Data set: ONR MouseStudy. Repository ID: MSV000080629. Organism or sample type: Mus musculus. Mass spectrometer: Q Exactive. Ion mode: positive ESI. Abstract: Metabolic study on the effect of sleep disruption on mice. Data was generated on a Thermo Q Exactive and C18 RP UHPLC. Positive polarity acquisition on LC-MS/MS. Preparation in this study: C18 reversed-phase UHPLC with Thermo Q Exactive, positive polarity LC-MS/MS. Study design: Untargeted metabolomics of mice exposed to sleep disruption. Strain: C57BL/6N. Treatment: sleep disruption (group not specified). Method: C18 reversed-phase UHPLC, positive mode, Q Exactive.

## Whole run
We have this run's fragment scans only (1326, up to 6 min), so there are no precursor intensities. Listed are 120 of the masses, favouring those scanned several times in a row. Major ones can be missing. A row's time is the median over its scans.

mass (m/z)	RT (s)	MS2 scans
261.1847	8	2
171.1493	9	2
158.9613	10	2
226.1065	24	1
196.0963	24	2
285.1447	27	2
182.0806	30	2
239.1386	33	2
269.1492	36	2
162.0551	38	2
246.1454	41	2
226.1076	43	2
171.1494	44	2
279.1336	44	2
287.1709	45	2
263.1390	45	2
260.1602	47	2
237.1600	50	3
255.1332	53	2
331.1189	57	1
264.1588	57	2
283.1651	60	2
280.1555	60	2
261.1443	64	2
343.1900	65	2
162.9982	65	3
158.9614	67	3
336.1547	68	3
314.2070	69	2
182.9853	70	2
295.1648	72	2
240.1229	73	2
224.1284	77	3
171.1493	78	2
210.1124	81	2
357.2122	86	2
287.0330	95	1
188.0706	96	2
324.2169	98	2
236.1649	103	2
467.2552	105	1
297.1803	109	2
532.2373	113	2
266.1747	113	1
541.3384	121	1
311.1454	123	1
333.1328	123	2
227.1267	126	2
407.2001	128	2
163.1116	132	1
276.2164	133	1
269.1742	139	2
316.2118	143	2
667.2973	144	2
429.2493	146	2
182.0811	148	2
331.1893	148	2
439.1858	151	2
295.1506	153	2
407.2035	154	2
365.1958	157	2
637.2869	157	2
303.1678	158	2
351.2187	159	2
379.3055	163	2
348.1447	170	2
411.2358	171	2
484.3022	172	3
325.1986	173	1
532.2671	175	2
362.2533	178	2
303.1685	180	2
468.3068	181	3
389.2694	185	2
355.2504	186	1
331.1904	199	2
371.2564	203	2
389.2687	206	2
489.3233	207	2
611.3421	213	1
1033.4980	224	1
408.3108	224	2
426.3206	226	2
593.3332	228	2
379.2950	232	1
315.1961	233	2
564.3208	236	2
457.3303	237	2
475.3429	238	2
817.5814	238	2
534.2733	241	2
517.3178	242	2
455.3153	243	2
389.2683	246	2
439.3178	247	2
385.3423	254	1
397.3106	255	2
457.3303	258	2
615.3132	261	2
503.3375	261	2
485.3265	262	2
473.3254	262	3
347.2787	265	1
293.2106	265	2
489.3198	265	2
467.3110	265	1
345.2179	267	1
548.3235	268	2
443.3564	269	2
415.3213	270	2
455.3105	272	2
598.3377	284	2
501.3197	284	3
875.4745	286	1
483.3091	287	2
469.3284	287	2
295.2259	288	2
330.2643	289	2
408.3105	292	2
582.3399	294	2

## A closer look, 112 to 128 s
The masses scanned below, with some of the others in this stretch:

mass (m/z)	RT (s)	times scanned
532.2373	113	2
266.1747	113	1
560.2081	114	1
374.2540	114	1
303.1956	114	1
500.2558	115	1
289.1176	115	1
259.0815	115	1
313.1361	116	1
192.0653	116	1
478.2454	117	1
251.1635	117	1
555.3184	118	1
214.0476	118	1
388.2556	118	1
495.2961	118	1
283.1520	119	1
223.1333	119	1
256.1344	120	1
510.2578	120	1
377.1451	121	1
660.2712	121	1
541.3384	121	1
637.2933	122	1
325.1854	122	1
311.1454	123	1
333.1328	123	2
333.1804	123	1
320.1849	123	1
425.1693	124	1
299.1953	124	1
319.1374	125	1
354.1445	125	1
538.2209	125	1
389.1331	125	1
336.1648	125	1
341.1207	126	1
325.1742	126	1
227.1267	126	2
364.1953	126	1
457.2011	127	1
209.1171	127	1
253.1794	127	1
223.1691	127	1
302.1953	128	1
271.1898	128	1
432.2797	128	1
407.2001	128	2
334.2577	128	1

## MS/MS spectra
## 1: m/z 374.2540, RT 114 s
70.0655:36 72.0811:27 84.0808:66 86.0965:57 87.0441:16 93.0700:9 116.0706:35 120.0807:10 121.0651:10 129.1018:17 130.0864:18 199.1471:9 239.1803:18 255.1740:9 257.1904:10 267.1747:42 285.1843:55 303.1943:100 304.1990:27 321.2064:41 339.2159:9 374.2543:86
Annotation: Formula candidates: C19H36NO6+ 0.57. If C19H36NO6+: fragments: 339.2159 C19H31O5+, 321.2064 C19H29O4+, 303.1943 C19H27O3+, 285.1843 C19H25O2+, 257.1904 C18H25O+, 255.1740 C18H23O+, 239.1803 C18H23+, 199.1471 C15H19+, 130.0864 C6H12NO2+, 121.0651 C8H9O+, 120.0807 C8H10N+, 116.0706 C5H10NO2+, 93.0700 C7H9+, 87.0441 C4H7O2+, 86.0965 C5H12N+, 84.0808 C5H10N+, 72.0811 C4H10N+, 70.0655 C4H8N+.

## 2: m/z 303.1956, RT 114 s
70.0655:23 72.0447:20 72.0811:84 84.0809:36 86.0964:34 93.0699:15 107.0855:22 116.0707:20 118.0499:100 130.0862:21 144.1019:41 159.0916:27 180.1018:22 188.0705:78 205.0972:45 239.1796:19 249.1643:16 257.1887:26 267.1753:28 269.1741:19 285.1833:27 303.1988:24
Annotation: Neutral losses: 2 H2O to 267.1753, 3 H2O to 249.1643, CH2O2 + H2O to 239.1796. Small ions: 107.0855 C8H11+, 93.0699 C7H9+, 86.0964 C5H12N+, 84.0809 C5H10N+, 72.0811 C4H10N+, 72.0447 C3H6NO+, 70.0655 C4H8N+.

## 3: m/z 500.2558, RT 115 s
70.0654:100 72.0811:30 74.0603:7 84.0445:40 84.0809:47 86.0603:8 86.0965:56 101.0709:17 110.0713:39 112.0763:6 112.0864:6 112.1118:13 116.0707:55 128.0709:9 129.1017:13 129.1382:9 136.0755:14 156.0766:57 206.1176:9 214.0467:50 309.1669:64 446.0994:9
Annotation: Small ions: 156.0766 C6H10N3O2+, 129.1382 C7H17N2+, 128.0709 C6H10NO2+, 116.0707 C5H10NO2+, 112.1118 C7H14N+, 112.0864 C5H10N3+, 112.0763 C6H10NO+, 110.0713 C5H8N3+, 101.0709 C4H9N2O+, 86.0965 C5H12N+, 86.0603 C4H8NO+, 84.0809 C5H10N+, 84.0445 C4H6NO+, 74.0603 C3H8NO+, 72.0811 C4H10N+, 70.0654 C4H8N+.

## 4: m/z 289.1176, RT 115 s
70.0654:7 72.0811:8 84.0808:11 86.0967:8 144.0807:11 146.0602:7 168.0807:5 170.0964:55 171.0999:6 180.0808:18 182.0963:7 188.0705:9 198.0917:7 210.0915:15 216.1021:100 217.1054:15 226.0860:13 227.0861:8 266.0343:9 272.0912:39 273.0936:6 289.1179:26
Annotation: [M+H]+ of C15H16N2O4; best candidate, uncertain: O=C(O)CCC1NC(C(=O)O)Cc2c1[nH]c1ccccc21. Class: Harmala alkaloids.
Ranked candidates for C15H16N2O4 [M+H]+:
O=C(O)CCC1NC(C(=O)O)Cc2c1[nH]c1ccccc21 (55%)
O=C(O)CCC1(C(=O)O)NCCc2c1[nH]c1ccccc21 (4%)
other (41%)
Peak formulas, by exact mass:
70.0654 = C4H8N+
72.0811 = C4H10N+
84.0808 = C5H10N+
86.0967 = C5H12N+
144.0807 = C10H10N+
146.0602 = C9H8NO+
168.0807 = C12H10N+
170.0964 = C12H12N+
180.0808 = C13H10N+
182.0963 = C13H12N+
188.0705 = C11H10NO2+
198.0917 = C13H12NO+
210.0915 = C14H12NO+
216.1021 = C13H14NO2+
226.0860 = C14H12NO2+
272.0912 = C15H14NO4+
289.1179 = precursor

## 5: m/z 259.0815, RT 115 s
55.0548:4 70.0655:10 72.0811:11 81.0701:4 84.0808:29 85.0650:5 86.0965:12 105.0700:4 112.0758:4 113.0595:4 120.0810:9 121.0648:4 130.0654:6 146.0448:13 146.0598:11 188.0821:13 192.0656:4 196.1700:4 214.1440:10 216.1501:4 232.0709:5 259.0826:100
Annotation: Best ion formula, uncertain: C12H11N4O3+. A better scan would help confirm this.

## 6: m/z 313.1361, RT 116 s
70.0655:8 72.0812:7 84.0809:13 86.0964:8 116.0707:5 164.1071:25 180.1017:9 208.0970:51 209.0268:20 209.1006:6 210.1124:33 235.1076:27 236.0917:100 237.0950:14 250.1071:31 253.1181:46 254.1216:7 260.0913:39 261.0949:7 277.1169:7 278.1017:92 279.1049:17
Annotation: Small ions: 116.0707 C5H10NO2+, 86.0964 C5H12N+, 84.0809 C5H10N+, 72.0812 C4H10N+, 70.0655 C4H8N+.

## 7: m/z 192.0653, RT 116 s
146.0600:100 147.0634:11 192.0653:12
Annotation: [M+H]+ of C10H9NO3; best candidate, uncertain: 5-hydroxyindole-3-acetic acid, O=C(O)Cc1c[nH]c2ccc(O)cc12.
Ranked candidates for C10H9NO3 [M+H]+:
5-hydroxyindole-3-acetic acid, O=C(O)Cc1c[nH]c2ccc(O)cc12 (52%)
(2-oxo-2,3-dihydro-1H-indol-3-yl)acetic acid, O=C(O)CC1C(O)=Nc2ccccc21 (4%)
other (44%)
Peak formulas, by exact mass:
146.0600 = C9H8NO+
192.0653 = precursor

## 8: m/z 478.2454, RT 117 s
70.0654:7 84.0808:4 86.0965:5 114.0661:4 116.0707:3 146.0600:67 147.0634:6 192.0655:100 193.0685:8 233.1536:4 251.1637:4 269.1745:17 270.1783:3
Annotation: Best ion formula, uncertain: C25H36NO8+.
Peak formulas, by exact mass:
70.0654 = C4H8N+
84.0808 = C5H10N+
86.0965 = C5H12N+
146.0600 = C9H8NO+
192.0655 = C10H10NO3+
269.1745 = C15H25O4+

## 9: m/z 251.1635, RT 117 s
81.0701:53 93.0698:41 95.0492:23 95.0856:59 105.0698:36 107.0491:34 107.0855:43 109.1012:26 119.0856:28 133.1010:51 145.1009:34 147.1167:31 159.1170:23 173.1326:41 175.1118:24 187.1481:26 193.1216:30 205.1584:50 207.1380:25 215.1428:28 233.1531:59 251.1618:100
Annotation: Neutral losses: H2O to 233.1531, 2 H2O to 215.1428, CH2O2 to 205.1584, CH2O2 + H2O to 187.1481. Small ions: 173.1326 C13H17+, 159.1170 C12H15+, 147.1167 C11H15+, 145.1009 C11H13+, 119.0856 C9H11+, 109.1012 C8H13+, 107.0855 C8H11+, 105.0698 C8H9+, 95.0856 C7H11+, 95.0492 C6H7O+, 93.0698 C7H9+, 81.0701 C6H9+.

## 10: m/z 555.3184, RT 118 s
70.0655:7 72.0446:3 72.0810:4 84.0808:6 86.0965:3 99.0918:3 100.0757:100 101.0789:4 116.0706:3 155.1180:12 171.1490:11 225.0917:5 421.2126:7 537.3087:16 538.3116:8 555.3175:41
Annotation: C30H43N4O6+; most likely C30H42N4O6 as [M+H]+. No structure assigned. A better scan would help confirm this.
Peak formulas, by exact mass:
70.0655 = C4H8N+
84.0808 = C5H10N+
100.0757 = C5H10NO+
155.1180 = C8H15N2O+
171.1490 = C9H19N2O+
225.0917 = C15H13O2+
421.2126 = C25H29N2O4+
537.3087 = C30H41N4O5+
555.3175 = precursor

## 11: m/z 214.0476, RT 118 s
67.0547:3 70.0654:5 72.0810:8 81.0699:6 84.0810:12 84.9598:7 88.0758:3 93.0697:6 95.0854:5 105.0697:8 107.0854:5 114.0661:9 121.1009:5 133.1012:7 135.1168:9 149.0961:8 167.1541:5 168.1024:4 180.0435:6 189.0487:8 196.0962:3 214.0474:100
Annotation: Elutes with scan 7, and the two masses fit one molecule, C10H9NO3, as [M+H]+ there and [M+Na]+ here. The ion is then C10H9NNaO3+.

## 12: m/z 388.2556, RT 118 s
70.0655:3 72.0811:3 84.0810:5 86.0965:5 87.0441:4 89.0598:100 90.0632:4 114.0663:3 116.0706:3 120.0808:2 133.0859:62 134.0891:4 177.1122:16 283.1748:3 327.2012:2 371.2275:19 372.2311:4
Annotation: Likely Octaethylene glycol, OCCOCCOCCOCCOCCOCCOCCOCCO (C16H34O9, [M+NH4]+). Class: Organooxygen compounds.
Ranked candidates for C16H34O9 [M+NH4]+:
Octaethylene glycol, OCCOCCOCCOCCOCCOCCOCCOCCO (89%)
other (11%)
Peak formulas, by exact mass:
87.0441 = C4H7O2+
89.0598 = C4H9O2+ from *CCOCCO
177.1122 = C8H17O4+ from *CCOCCOCCOCCO
371.2275 = C16H35O9+

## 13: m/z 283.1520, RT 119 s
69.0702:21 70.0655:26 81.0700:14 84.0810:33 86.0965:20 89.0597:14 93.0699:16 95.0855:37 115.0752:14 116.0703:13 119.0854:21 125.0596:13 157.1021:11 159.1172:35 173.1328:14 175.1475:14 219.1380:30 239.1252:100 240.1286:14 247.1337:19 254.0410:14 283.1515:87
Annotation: Small ions: 173.1328 C13H17+, 159.1172 C12H15+, 119.0854 C9H11+, 116.0703 C5H10NO2+, 95.0855 C7H11+, 93.0699 C7H9+, 89.0597 C4H9O2+, 86.0965 C5H12N+, 84.0810 C5H10N+, 81.0700 C6H9+, 70.0655 C4H8N+, 69.0702 C5H9+.

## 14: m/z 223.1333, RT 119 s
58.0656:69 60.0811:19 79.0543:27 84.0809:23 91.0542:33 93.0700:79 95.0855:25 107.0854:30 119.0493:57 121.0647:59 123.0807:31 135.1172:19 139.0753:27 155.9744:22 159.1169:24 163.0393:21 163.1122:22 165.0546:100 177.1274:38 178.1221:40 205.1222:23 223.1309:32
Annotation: Neutral losses: H2O to 205.1222, CH2O2 to 177.1274, C2H4O2 to 163.1122, CH2O2 + H2O to 159.1169. Small ions: 163.1122 C11H15O+, 159.1169 C12H15+, 135.1172 C10H15+, 123.0807 C8H11O+, 107.0854 C8H11+, 95.0855 C7H11+, 93.0700 C7H9+, 91.0542 C7H7+, 84.0809 C5H10N+, 79.0543 C6H7+, 60.0811 C3H10N+, 58.0656 C3H8N+.

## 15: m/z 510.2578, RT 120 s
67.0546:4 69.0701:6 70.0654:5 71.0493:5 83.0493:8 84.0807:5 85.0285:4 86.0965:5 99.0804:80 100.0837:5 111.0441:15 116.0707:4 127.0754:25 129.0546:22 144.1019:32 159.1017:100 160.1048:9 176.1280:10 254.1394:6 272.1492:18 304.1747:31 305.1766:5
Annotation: Small ions: 159.1017 C8H15O3+, 129.0546 C6H9O3+, 127.0754 C7H11O2+, 111.0441 C6H7O2+, 86.0965 C5H12N+, 84.0807 C5H10N+, 83.0493 C5H7O+, 71.0493 C4H7O+, 70.0654 C4H8N+, 69.0701 C5H9+.

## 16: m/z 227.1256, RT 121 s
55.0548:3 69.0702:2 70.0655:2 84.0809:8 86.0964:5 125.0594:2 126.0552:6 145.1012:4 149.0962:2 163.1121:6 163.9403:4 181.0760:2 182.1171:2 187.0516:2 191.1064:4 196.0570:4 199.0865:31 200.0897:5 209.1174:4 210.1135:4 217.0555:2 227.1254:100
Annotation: Small ions: 86.0964 C5H12N+, 84.0809 C5H10N+, 70.0655 C4H8N+, 69.0702 C5H9+, 55.0548 C4H7+.

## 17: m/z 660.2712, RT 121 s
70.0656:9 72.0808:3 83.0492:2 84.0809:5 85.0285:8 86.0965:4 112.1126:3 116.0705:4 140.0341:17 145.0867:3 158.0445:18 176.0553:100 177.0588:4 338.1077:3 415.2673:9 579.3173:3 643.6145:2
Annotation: C26H46NO18+; most likely C26H45NO18 as [M+H]+. No structure assigned. Class: Organooxygen compounds.
Peak formulas, by exact mass:
70.0656 = C4H8N+
84.0809 = C5H10N+
85.0285 = C4H5O2+
86.0965 = C5H12N+
140.0341 = C6H6NO3+
158.0445 = C6H8NO4+
176.0553 = C6H10NO5+
415.2673 = C22H39O7+

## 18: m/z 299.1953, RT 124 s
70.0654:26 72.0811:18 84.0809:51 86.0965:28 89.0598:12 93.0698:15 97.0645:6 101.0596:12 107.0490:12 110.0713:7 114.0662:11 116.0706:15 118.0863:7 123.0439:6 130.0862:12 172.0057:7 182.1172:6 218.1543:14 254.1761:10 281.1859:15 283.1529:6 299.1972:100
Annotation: Formula candidates: C15H27N2O4+ 0.80. The first would be C15H26N2O4 as [M+H]+. If C15H27N2O4+: peaks explained: 281.1859 C15H25N2O3+, 254.1761 C14H24NO3+, 218.1543 C14H20NO+, 182.1172 C10H16NO2+, 130.0862 C6H12NO2+, 123.0439 C7H7O2+, 118.0863 C5H12NO2+, 116.0706 C5H10NO2+, 107.0490 C7H7O+, 101.0596 C5H9O2+, 97.0645 C6H9O+, 93.0698 C7H9+, 86.0965 C5H12N+, 84.0809 C5H10N+, 72.0811 C4H10N+, 70.0654 C4H8N+. Neutral losses: H2O to 281.1859.

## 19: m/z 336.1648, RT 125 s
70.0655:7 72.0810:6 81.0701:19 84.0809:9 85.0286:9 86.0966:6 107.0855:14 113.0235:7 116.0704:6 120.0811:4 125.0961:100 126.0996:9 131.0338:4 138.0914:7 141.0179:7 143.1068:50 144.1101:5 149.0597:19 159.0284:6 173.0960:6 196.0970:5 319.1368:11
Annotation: Best ion formula, uncertain: C14H26NO8+. This ion alone may not settle the call.
Peak formulas, by exact mass:
70.0655 = C4H8N+
72.0810 = C4H10N+
81.0701 = C6H9+
84.0809 = C5H10N+
85.0286 = C4H5O2+
86.0966 = C5H12N+
107.0855 = C8H11+
113.0235 = C5H5O3+
116.0704 = C5H10NO2+
120.0811 = C8H10N+
125.0961 = C8H13O+
131.0338 = C5H7O4+
138.0914 = C8H12NO+
141.0179 = C6H5O4+
143.1068 = C8H15O2+
149.0597 = C9H9O2+
159.0284 = C6H7O5+
173.0960 = C12H13O+

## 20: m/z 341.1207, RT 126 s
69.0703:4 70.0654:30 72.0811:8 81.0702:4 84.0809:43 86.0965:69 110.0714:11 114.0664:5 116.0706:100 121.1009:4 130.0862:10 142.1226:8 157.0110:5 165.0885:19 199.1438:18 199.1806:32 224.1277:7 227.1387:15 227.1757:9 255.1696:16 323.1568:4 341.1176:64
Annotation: Neutral losses: C6H8O6 to 165.0885. Small ions: 116.0706 C5H10NO2+, 86.0965 C5H12N+, 84.0809 C5H10N+, 72.0811 C4H10N+, 70.0654 C4H8N+.

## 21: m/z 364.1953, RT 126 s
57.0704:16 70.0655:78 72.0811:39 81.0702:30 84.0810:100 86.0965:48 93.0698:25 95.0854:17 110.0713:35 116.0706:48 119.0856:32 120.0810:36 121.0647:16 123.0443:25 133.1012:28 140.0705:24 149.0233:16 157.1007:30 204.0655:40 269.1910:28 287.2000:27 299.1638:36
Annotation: Formula candidates: C20H30NO3S+ 0.21. Small ions: 157.1007 C12H13+, 123.0443 C7H7O2+, 120.0810 C8H10N+, 119.0856 C9H11+, 116.0706 C5H10NO2+, 110.0713 C5H8N3+, 95.0854 C7H11+, 93.0698 C7H9+, 86.0965 C5H12N+, 84.0810 C5H10N+, 81.0702 C6H9+, 72.0811 C4H10N+, 70.0655 C4H8N+, 57.0704 C4H9+.

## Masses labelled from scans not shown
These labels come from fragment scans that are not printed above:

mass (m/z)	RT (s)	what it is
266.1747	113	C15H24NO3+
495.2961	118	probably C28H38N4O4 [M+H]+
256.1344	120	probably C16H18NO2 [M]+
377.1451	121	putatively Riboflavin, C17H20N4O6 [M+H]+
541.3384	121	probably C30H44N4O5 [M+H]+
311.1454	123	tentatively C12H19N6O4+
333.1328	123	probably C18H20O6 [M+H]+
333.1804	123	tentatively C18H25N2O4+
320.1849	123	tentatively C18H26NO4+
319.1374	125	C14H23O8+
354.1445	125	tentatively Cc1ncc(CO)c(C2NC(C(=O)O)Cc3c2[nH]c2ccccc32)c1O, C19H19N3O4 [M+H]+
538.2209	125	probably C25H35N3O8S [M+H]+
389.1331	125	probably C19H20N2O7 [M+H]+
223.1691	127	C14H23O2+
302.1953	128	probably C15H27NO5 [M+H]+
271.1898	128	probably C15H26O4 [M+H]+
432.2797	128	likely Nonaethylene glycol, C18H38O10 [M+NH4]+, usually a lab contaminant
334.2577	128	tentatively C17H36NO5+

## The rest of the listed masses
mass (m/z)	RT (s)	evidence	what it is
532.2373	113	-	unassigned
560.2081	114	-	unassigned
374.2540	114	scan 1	unassigned
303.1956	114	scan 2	unassigned
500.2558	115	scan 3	unassigned
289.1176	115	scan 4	tentatively O=C(O)CCC1NC(C(=O)O)Cc2c1[nH]c1ccccc21, C15H16N2O4 [M+H]+
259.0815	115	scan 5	tentatively C12H11N4O3+
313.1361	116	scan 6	unassigned
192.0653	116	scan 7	tentatively 5-hydroxyindole-3-acetic acid, C10H9NO3 [M+H]+
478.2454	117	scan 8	tentatively C25H36NO8+
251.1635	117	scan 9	unassigned
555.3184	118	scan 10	probably C30H42N4O6 [M+H]+
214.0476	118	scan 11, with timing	probably [M+Na]+ of the molecule that gives 192.0653 (tentatively 5-hydroxyindole-3-acetic acid)
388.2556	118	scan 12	likely Octaethylene glycol, C16H34O9 [M+NH4]+, usually a lab contaminant
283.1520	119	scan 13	unassigned
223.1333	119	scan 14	unassigned
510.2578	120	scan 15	unassigned
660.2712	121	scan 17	probably C26H45NO18 [M+H]+
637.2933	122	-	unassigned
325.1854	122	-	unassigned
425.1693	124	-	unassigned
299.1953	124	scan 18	unassigned
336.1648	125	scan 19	tentatively C14H26NO8+
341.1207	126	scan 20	unassigned
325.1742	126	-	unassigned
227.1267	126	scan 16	unassigned
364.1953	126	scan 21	unassigned
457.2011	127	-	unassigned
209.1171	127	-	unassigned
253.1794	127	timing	probably [M+H-H2O]+ of the molecule that gives 271.1898 (C15H26O4)
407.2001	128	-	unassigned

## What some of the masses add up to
- At 116 s, 2 masses probably come from one molecule, tentatively 5-hydroxyindole-3-acetic acid (C10H9NO3): 192.0653 [M+H]+ and 214.0476 [M+Na]+.
- At 128 s, 2 masses probably come from one molecule, C15H26O4: 271.1898 [M+H]+ and 253.1794 [M+H-H2O]+.